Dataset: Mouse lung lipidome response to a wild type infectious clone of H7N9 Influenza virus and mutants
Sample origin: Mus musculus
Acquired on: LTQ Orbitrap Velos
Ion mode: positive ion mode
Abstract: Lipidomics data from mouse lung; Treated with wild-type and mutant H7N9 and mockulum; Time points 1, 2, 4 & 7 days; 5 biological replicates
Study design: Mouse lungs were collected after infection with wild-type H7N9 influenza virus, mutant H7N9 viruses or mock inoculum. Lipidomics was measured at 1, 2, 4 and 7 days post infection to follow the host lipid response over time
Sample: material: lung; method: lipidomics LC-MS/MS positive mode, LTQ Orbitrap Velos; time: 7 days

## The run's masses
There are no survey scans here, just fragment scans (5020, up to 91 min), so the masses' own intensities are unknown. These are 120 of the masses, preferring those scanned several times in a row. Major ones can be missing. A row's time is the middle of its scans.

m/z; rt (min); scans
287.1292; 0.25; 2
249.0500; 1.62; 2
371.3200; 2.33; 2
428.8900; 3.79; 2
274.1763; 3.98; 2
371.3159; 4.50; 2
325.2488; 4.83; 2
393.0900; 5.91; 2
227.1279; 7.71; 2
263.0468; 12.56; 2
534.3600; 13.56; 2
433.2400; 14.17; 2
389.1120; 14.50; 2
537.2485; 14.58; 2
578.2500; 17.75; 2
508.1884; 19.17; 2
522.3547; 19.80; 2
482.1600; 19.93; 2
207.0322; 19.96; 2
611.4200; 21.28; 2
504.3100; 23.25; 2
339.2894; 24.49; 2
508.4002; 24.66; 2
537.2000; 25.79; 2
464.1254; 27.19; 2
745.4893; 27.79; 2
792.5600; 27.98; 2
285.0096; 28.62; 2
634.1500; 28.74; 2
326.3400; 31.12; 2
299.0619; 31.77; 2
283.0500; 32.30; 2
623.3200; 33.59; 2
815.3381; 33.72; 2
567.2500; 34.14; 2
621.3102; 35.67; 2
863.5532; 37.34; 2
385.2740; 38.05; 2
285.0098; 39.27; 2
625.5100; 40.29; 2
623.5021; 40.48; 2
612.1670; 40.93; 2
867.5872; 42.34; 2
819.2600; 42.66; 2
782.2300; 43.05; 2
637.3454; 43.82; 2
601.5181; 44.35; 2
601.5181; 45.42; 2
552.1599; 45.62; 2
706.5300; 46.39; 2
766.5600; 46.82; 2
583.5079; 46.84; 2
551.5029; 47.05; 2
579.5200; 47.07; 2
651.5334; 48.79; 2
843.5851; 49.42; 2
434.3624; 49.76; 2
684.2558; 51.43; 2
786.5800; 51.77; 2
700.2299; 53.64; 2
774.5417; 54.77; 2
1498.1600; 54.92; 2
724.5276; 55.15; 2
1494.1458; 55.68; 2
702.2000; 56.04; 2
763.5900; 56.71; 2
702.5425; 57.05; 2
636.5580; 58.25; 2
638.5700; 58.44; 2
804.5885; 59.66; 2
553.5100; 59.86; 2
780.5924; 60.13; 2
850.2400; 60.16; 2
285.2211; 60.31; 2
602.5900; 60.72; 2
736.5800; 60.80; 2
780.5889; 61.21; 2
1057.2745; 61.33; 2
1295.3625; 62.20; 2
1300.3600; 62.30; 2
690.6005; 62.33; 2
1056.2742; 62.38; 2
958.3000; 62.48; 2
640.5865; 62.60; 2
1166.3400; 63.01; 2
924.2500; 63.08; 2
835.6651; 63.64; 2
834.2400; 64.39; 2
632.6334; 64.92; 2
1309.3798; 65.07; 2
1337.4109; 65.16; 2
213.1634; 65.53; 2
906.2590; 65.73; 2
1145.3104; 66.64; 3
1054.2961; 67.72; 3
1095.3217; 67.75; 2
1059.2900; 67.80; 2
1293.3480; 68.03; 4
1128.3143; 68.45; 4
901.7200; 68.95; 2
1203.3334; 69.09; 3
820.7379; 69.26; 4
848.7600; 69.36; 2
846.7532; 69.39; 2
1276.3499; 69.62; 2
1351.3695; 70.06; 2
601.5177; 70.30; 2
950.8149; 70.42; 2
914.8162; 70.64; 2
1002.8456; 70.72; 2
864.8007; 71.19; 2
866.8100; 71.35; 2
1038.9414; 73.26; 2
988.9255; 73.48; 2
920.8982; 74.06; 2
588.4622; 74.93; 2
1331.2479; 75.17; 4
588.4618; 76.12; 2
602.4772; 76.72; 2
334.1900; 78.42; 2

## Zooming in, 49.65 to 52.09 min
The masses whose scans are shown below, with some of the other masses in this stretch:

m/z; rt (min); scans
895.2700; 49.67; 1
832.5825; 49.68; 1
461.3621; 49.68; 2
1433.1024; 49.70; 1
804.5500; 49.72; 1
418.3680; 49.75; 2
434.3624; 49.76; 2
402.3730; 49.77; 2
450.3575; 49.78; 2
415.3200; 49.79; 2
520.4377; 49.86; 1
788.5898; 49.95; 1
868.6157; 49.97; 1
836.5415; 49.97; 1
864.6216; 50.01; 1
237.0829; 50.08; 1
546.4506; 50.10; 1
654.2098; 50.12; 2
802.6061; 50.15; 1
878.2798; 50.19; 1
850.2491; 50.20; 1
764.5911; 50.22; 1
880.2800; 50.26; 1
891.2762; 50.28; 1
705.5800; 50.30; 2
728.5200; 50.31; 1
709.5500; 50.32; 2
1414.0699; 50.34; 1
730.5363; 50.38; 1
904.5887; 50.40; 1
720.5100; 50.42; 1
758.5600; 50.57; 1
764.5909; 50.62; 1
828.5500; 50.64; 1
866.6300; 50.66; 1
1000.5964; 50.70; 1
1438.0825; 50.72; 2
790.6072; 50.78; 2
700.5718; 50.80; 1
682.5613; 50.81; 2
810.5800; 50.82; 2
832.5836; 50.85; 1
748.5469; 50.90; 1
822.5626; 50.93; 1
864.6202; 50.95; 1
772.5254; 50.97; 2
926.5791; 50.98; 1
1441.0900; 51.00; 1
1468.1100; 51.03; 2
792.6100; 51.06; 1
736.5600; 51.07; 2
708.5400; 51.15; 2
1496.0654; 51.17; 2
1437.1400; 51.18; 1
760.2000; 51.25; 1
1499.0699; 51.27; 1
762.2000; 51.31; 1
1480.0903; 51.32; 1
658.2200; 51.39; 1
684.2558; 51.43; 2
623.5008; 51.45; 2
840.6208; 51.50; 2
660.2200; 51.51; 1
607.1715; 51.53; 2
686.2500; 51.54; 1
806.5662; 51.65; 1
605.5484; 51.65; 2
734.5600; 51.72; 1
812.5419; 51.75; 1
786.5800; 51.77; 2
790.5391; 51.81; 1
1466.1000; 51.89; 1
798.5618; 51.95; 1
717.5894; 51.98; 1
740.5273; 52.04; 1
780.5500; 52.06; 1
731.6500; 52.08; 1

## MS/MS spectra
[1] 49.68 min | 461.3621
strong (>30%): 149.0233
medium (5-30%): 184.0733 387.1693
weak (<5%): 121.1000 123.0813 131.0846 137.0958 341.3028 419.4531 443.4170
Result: Best ion formula, uncertain: C29H49O4+. Likely class: Benzene and substituted derivatives.
Structure candidates for C29H48O4 [M+H]+, most likely first:
  0.18 1-O-decyl 2-O-undecyl benzene-1,2-dicarboxylate, CCCCCCCCCCCOC(=O)c1ccccc1C(=O)OCCCCCCCCCC
  0.09 1-O-decyl 2-O-(9-methyldecyl) benzene-1,2-dicarboxylate, CCCCCCCCCCOC(=O)c1ccccc1C(=O)OCCCCCCCCC(C)C
  0.06 2-O-(8-methylnonyl) 1-O-undecyl benzene-1,2-dicarboxylate, CCCCCCCCCCCOC(=O)c1ccccc1C(=O)OCCCCCCCC(C)C
  0.67 something else
Peak assignments:
  149.0233: C8H5O3+

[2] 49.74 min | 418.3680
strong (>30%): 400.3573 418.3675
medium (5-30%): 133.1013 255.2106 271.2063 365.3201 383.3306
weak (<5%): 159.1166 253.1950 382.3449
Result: The ion is C27H48NO2+. Likely class: Steroids and steroid derivatives.
Peak assignments:
  133.1013: C10H13+
  159.1166: C12H15+
  365.3201: C27H41+
  383.3306: C27H43O+
  400.3573: C27H46NO+
  418.3675: C27H48NO2+ precursor

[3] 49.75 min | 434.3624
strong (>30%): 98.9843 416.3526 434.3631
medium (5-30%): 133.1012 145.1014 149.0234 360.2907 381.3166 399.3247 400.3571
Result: The ion is C27H48NO3+. Likely class: Steroids and steroid derivatives.
Peak assignments:
  133.1012: C10H13+
  145.1014: C11H13+
  149.0234: C8H5O3+
  360.2907: C23H38NO2+
  381.3166: C27H41O+
  399.3247: C27H43O2+
  416.3526: C27H46NO2+
  434.3631: C27H48NO3+ precursor

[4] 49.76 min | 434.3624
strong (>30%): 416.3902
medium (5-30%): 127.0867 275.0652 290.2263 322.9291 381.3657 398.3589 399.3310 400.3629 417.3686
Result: Best ion formula, uncertain: C27H48NO3+. Some main peaks are unassigned, so the spectrum may be mixed.

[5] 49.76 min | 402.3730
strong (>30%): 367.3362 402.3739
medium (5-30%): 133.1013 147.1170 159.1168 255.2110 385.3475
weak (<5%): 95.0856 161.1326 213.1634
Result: The ion is C27H48NO+. Likely class: Steroids and steroid derivatives.
Peak assignments:
  95.0856: C7H11+
  133.1013: C10H13+
  147.1170: C11H15+
  159.1168: C12H15+
  161.1326: C12H17+
  213.1634: C16H21+
  367.3362: C27H43+
  385.3475: C27H45O+
  402.3739: C27H48NO+ precursor

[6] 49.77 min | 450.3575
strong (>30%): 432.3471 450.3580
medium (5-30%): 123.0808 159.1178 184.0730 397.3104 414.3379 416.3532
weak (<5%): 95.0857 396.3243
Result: The ion is C27H48NO4+. Likely class: Steroids and steroid derivatives.
Peak assignments:
  95.0857: C7H11+
  123.0808: C8H11O+
  159.1178: C12H15+
  397.3104: C27H41O2+
  414.3379: C27H44NO2+
  432.3471: C27H46NO3+
  450.3580: C27H48NO4+ precursor

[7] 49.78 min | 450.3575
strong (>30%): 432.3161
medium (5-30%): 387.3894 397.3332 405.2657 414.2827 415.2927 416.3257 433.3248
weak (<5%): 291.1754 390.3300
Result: Best ion formula, uncertain: C27H48NO4+. Some main peaks are unassigned, so the spectrum may be mixed.

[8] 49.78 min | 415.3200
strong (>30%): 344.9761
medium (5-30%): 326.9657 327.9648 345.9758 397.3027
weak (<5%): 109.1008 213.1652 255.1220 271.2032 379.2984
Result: Best ion formula, uncertain: C27H43O3+. Some main peaks are unassigned, so the spectrum may be mixed.

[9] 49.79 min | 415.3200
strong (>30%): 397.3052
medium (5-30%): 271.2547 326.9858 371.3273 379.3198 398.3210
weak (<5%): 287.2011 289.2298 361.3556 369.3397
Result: Ion C27H43O3+, likely [M+H]+ of C27H42O3; structure open.

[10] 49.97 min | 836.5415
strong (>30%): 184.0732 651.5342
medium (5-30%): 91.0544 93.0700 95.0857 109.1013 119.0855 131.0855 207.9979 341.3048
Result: PS 40:6, C46H78NO10P, [M+H]+; phosphatidylserine by its class-specific fragments.
Peak assignments:
  91.0544: C7H7+
  93.0700: C7H9+
  95.0857: C7H11+
  109.1013: C8H13+
  119.0855: C9H11+
  131.0855: C10H11+
  341.3048: C21H41O3+

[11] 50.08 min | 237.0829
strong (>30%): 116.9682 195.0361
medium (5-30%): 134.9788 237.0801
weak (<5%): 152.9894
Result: Likely inorganic or metal-containing ion.

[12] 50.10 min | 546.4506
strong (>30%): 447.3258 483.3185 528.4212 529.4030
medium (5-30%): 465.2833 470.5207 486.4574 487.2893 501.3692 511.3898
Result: The ion is C34H60NO4+. This scan alone may not settle the call. Some main peaks are unassigned, so the spectrum may be mixed.

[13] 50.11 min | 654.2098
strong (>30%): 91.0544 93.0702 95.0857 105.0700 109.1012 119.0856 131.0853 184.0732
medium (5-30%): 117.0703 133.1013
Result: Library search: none. No confident formula. By mass alone: 133.1013 C10H13+, 131.0853 C10H11+, 119.0856 C9H11+, 117.0703 C9H9+, 109.1012 C8H13+, 105.0700 C8H9+, 95.0857 C7H11+, 93.0702 C7H9+, 91.0544 C7H7+.

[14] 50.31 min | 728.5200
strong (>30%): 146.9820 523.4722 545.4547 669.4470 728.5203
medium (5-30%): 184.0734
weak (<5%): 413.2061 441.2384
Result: Ion C38H76NNaO8P+, likely [M+Na]+ of C38H76NO8P; structure open. Likely class: Glycerophospholipids.
Peak assignments:
  146.9820: C2H5NaO4P+
  669.4470: C35H67NaO8P+
  728.5203: C38H76NNaO8P+ precursor

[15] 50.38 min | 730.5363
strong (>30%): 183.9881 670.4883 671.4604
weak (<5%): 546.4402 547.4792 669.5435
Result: Best ion formula, uncertain: C40H77NO8P+.

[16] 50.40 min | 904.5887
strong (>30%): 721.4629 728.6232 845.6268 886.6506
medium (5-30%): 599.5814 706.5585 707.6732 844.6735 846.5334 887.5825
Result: Best ion formula, uncertain: C47H87NO13P+.

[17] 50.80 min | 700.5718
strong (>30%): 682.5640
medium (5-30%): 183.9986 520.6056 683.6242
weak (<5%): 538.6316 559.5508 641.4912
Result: Best ion formula, uncertain: C40H78NO8+.
Peak assignments:
  682.5640: C40H76NO7+

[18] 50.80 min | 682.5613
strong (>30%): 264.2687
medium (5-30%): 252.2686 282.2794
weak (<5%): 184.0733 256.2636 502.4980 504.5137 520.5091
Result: The ion is C40H76NO7+. Likely class: Sphingolipids.
Peak assignments:
  252.2686: C17H34N+
  264.2687: C18H34N+
  282.2794: C18H36NO+
  504.5137: C34H66NO+

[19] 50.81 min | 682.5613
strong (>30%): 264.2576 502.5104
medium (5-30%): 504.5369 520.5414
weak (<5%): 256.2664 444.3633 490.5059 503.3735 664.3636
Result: Likely inorganic or metal-containing ion.

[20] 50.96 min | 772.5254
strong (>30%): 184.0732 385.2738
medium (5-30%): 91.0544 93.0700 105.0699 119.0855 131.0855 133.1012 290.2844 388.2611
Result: The ion is C45H75NO7P+.
Peak assignments:
  91.0544: C7H7+
  93.0700: C7H9+
  105.0699: C8H9+
  119.0855: C9H11+
  131.0855: C10H11+
  133.1012: C10H13+
  184.0732: C5H15NO4P+
  290.2844: C20H36N+
  385.2738: C25H37O3+
  388.2611: C20H39NO4P+

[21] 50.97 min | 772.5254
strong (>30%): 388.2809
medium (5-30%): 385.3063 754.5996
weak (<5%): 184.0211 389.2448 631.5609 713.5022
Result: The ion is C45H75NO7P+. This scan alone may not settle the call.

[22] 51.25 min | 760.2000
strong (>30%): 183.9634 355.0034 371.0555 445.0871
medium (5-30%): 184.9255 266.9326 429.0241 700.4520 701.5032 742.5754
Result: Likely siloxane background ion. This scan alone may not settle the call.

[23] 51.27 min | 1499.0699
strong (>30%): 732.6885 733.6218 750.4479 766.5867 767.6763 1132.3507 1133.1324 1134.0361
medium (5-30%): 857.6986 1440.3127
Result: Best ion formula, uncertain: C83H154NO17P2+. Some main peaks are unassigned, so the spectrum may be mixed.

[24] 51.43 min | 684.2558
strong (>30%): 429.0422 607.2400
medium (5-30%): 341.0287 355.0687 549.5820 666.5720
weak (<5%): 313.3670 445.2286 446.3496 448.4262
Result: Likely siloxane background ion. This scan alone may not settle the call.

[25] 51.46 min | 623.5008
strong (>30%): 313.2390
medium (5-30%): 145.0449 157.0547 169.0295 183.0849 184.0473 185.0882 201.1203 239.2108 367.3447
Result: The ion is C41H67O4+. This scan alone may not settle the call.

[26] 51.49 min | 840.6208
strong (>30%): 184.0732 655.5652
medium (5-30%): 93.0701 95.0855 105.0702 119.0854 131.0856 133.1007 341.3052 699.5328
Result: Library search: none. No confident formula. By mass alone: 133.1007 C10H13+, 131.0856 C10H11+, 119.0854 C9H11+, 105.0702 C8H9+, 95.0855 C7H11+, 93.0701 C7H9+.

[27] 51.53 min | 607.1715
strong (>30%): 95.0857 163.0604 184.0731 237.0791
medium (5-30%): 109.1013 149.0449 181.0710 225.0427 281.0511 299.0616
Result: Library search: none. No confident formula. By mass alone: 109.1013 C8H13+, 95.0857 C7H11+.

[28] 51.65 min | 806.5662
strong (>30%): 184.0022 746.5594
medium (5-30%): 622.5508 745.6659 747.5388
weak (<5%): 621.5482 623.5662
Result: Ion C46H81NO8P+, likely [M+H]+ of C46H80NO8P; structure open. This scan alone may not settle the call.

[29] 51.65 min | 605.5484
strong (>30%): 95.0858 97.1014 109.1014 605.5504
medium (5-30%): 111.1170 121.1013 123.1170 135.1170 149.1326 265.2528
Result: Ion C39H73O4+, likely [M+H-H2O]+ of C39H74O5; structure open.
Peak assignments:
  95.0858: C7H11+
  97.1014: C7H13+
  109.1014: C8H13+
  111.1170: C8H15+
  121.1013: C9H13+
  123.1170: C9H15+
  135.1170: C10H15+
  149.1326: C11H17+
  265.2528: C18H33O+
  605.5504: C39H73O4+ precursor

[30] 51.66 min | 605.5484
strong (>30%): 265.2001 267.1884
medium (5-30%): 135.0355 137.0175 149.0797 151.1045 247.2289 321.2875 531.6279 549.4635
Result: The ion is C39H73O4+. This scan alone may not settle the call.

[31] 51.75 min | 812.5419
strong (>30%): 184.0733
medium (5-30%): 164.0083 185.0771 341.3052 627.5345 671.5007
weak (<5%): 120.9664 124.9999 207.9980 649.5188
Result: Ion C44H79NO10P+, likely [M+H]+ of C44H78NO10P; structure open. Likely class: Glycerophospholipids.
Peak assignments:
  184.0733: C5H15NO4P+
  341.3052: C21H41O3+
  627.5345: C41H71O4+
  671.5007: C38H72O7P+

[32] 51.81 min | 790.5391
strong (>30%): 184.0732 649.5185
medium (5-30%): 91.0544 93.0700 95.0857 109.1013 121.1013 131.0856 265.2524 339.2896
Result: The ion is C45H77NO8P+. Likely class: Glycerophospholipids.
Peak assignments:
  91.0544: C7H7+
  93.0700: C7H9+
  95.0857: C7H11+
  109.1013: C8H13+
  121.1013: C9H13+
  131.0856: C10H11+
  184.0732: C5H15NO4P+
  265.2524: C18H33O+
  339.2896: C21H39O3+
  649.5185: C43H69O4+

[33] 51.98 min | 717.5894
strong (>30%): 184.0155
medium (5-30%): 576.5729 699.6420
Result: Best ion formula, uncertain: C40H82N2O6P+. This scan alone may not settle the call.
Peak assignments:
  184.0155: C7H7NO3P+
  576.5729: C38H74NO2+

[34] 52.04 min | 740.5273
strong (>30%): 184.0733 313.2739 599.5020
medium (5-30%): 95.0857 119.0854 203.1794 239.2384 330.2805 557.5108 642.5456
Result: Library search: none. No confident formula. By mass alone: 119.0854 C9H11+, 95.0857 C7H11+.

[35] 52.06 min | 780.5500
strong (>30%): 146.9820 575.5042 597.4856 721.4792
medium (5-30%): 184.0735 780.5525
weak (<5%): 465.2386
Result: Ion C42H80NNaO8P+, likely [M+Na]+ of C42H80NO8P; structure open. Likely class: Glycerophospholipids.
Peak assignments:
  146.9820: C2H5NaO4P+
  721.4792: C39H71NaO8P+
  780.5525: C42H80NNaO8P+ precursor

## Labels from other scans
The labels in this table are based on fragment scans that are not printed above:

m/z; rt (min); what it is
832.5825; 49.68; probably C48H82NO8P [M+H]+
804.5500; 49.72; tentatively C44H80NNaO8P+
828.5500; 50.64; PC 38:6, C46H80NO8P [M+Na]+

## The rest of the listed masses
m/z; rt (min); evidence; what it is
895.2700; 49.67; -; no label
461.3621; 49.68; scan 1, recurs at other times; tentatively C29H49O4+ (perhaps background, or a peak's tail)
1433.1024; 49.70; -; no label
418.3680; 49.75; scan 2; C27H48NO2+
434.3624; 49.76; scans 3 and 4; C27H48NO3+
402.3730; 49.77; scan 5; C27H48NO+
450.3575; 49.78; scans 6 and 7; C27H48NO4+
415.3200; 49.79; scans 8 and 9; probably C27H42O3 [M+H]+
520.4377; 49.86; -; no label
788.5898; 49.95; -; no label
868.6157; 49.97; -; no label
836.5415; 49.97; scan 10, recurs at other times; PS 40:6, C46H78NO10P [M+H]+ (perhaps background, or a peak's tail)
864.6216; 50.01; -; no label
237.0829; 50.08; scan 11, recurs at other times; probably an inorganic or metal-containing ion (perhaps background, or a peak's tail)
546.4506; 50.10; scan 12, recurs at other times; probably C34H60NO4+ (the spectrum may be mixed) (perhaps background, or a peak's tail)
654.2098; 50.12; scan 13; no label
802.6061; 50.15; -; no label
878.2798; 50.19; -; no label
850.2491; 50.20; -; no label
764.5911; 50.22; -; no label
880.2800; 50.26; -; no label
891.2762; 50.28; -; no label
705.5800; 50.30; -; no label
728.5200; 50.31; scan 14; probably C38H76NO8P [M+Na]+
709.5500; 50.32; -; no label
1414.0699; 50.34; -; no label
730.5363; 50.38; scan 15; tentatively C40H77NO8P+
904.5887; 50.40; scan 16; tentatively C47H87NO13P+
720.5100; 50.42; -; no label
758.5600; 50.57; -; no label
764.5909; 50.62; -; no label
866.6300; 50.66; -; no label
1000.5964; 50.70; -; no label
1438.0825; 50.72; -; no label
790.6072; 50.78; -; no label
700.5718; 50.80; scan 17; tentatively C40H78NO8+
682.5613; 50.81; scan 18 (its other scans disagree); C40H76NO7+
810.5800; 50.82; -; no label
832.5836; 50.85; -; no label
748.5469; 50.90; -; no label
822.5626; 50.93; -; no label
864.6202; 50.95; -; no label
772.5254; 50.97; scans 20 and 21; C45H75NO7P+
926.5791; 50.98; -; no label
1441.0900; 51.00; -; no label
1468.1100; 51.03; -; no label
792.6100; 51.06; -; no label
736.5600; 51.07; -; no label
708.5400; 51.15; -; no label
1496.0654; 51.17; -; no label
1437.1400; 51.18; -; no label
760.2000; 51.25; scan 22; probably a siloxane background ion
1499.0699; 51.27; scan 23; tentatively C83H154NO17P2+ (the spectrum may be mixed)
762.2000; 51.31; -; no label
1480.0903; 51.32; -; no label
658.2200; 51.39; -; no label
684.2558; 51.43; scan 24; probably a siloxane background ion
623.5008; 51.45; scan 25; probably C41H67O4+
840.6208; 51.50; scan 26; no label
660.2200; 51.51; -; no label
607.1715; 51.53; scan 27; no label
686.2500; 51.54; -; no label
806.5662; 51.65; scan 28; probably C46H80NO8P [M+H]+
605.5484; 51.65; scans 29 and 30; probably C39H74O5 [M+H-H2O]+
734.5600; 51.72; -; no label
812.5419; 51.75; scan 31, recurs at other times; probably C44H78NO10P [M+H]+ (perhaps background, or a peak's tail)
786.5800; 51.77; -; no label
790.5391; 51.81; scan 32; C45H77NO8P+
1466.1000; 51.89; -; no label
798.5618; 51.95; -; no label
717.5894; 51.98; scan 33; tentatively C40H82N2O6P+
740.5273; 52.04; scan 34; no label
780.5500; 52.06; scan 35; probably C42H80NO8P [M+Na]+
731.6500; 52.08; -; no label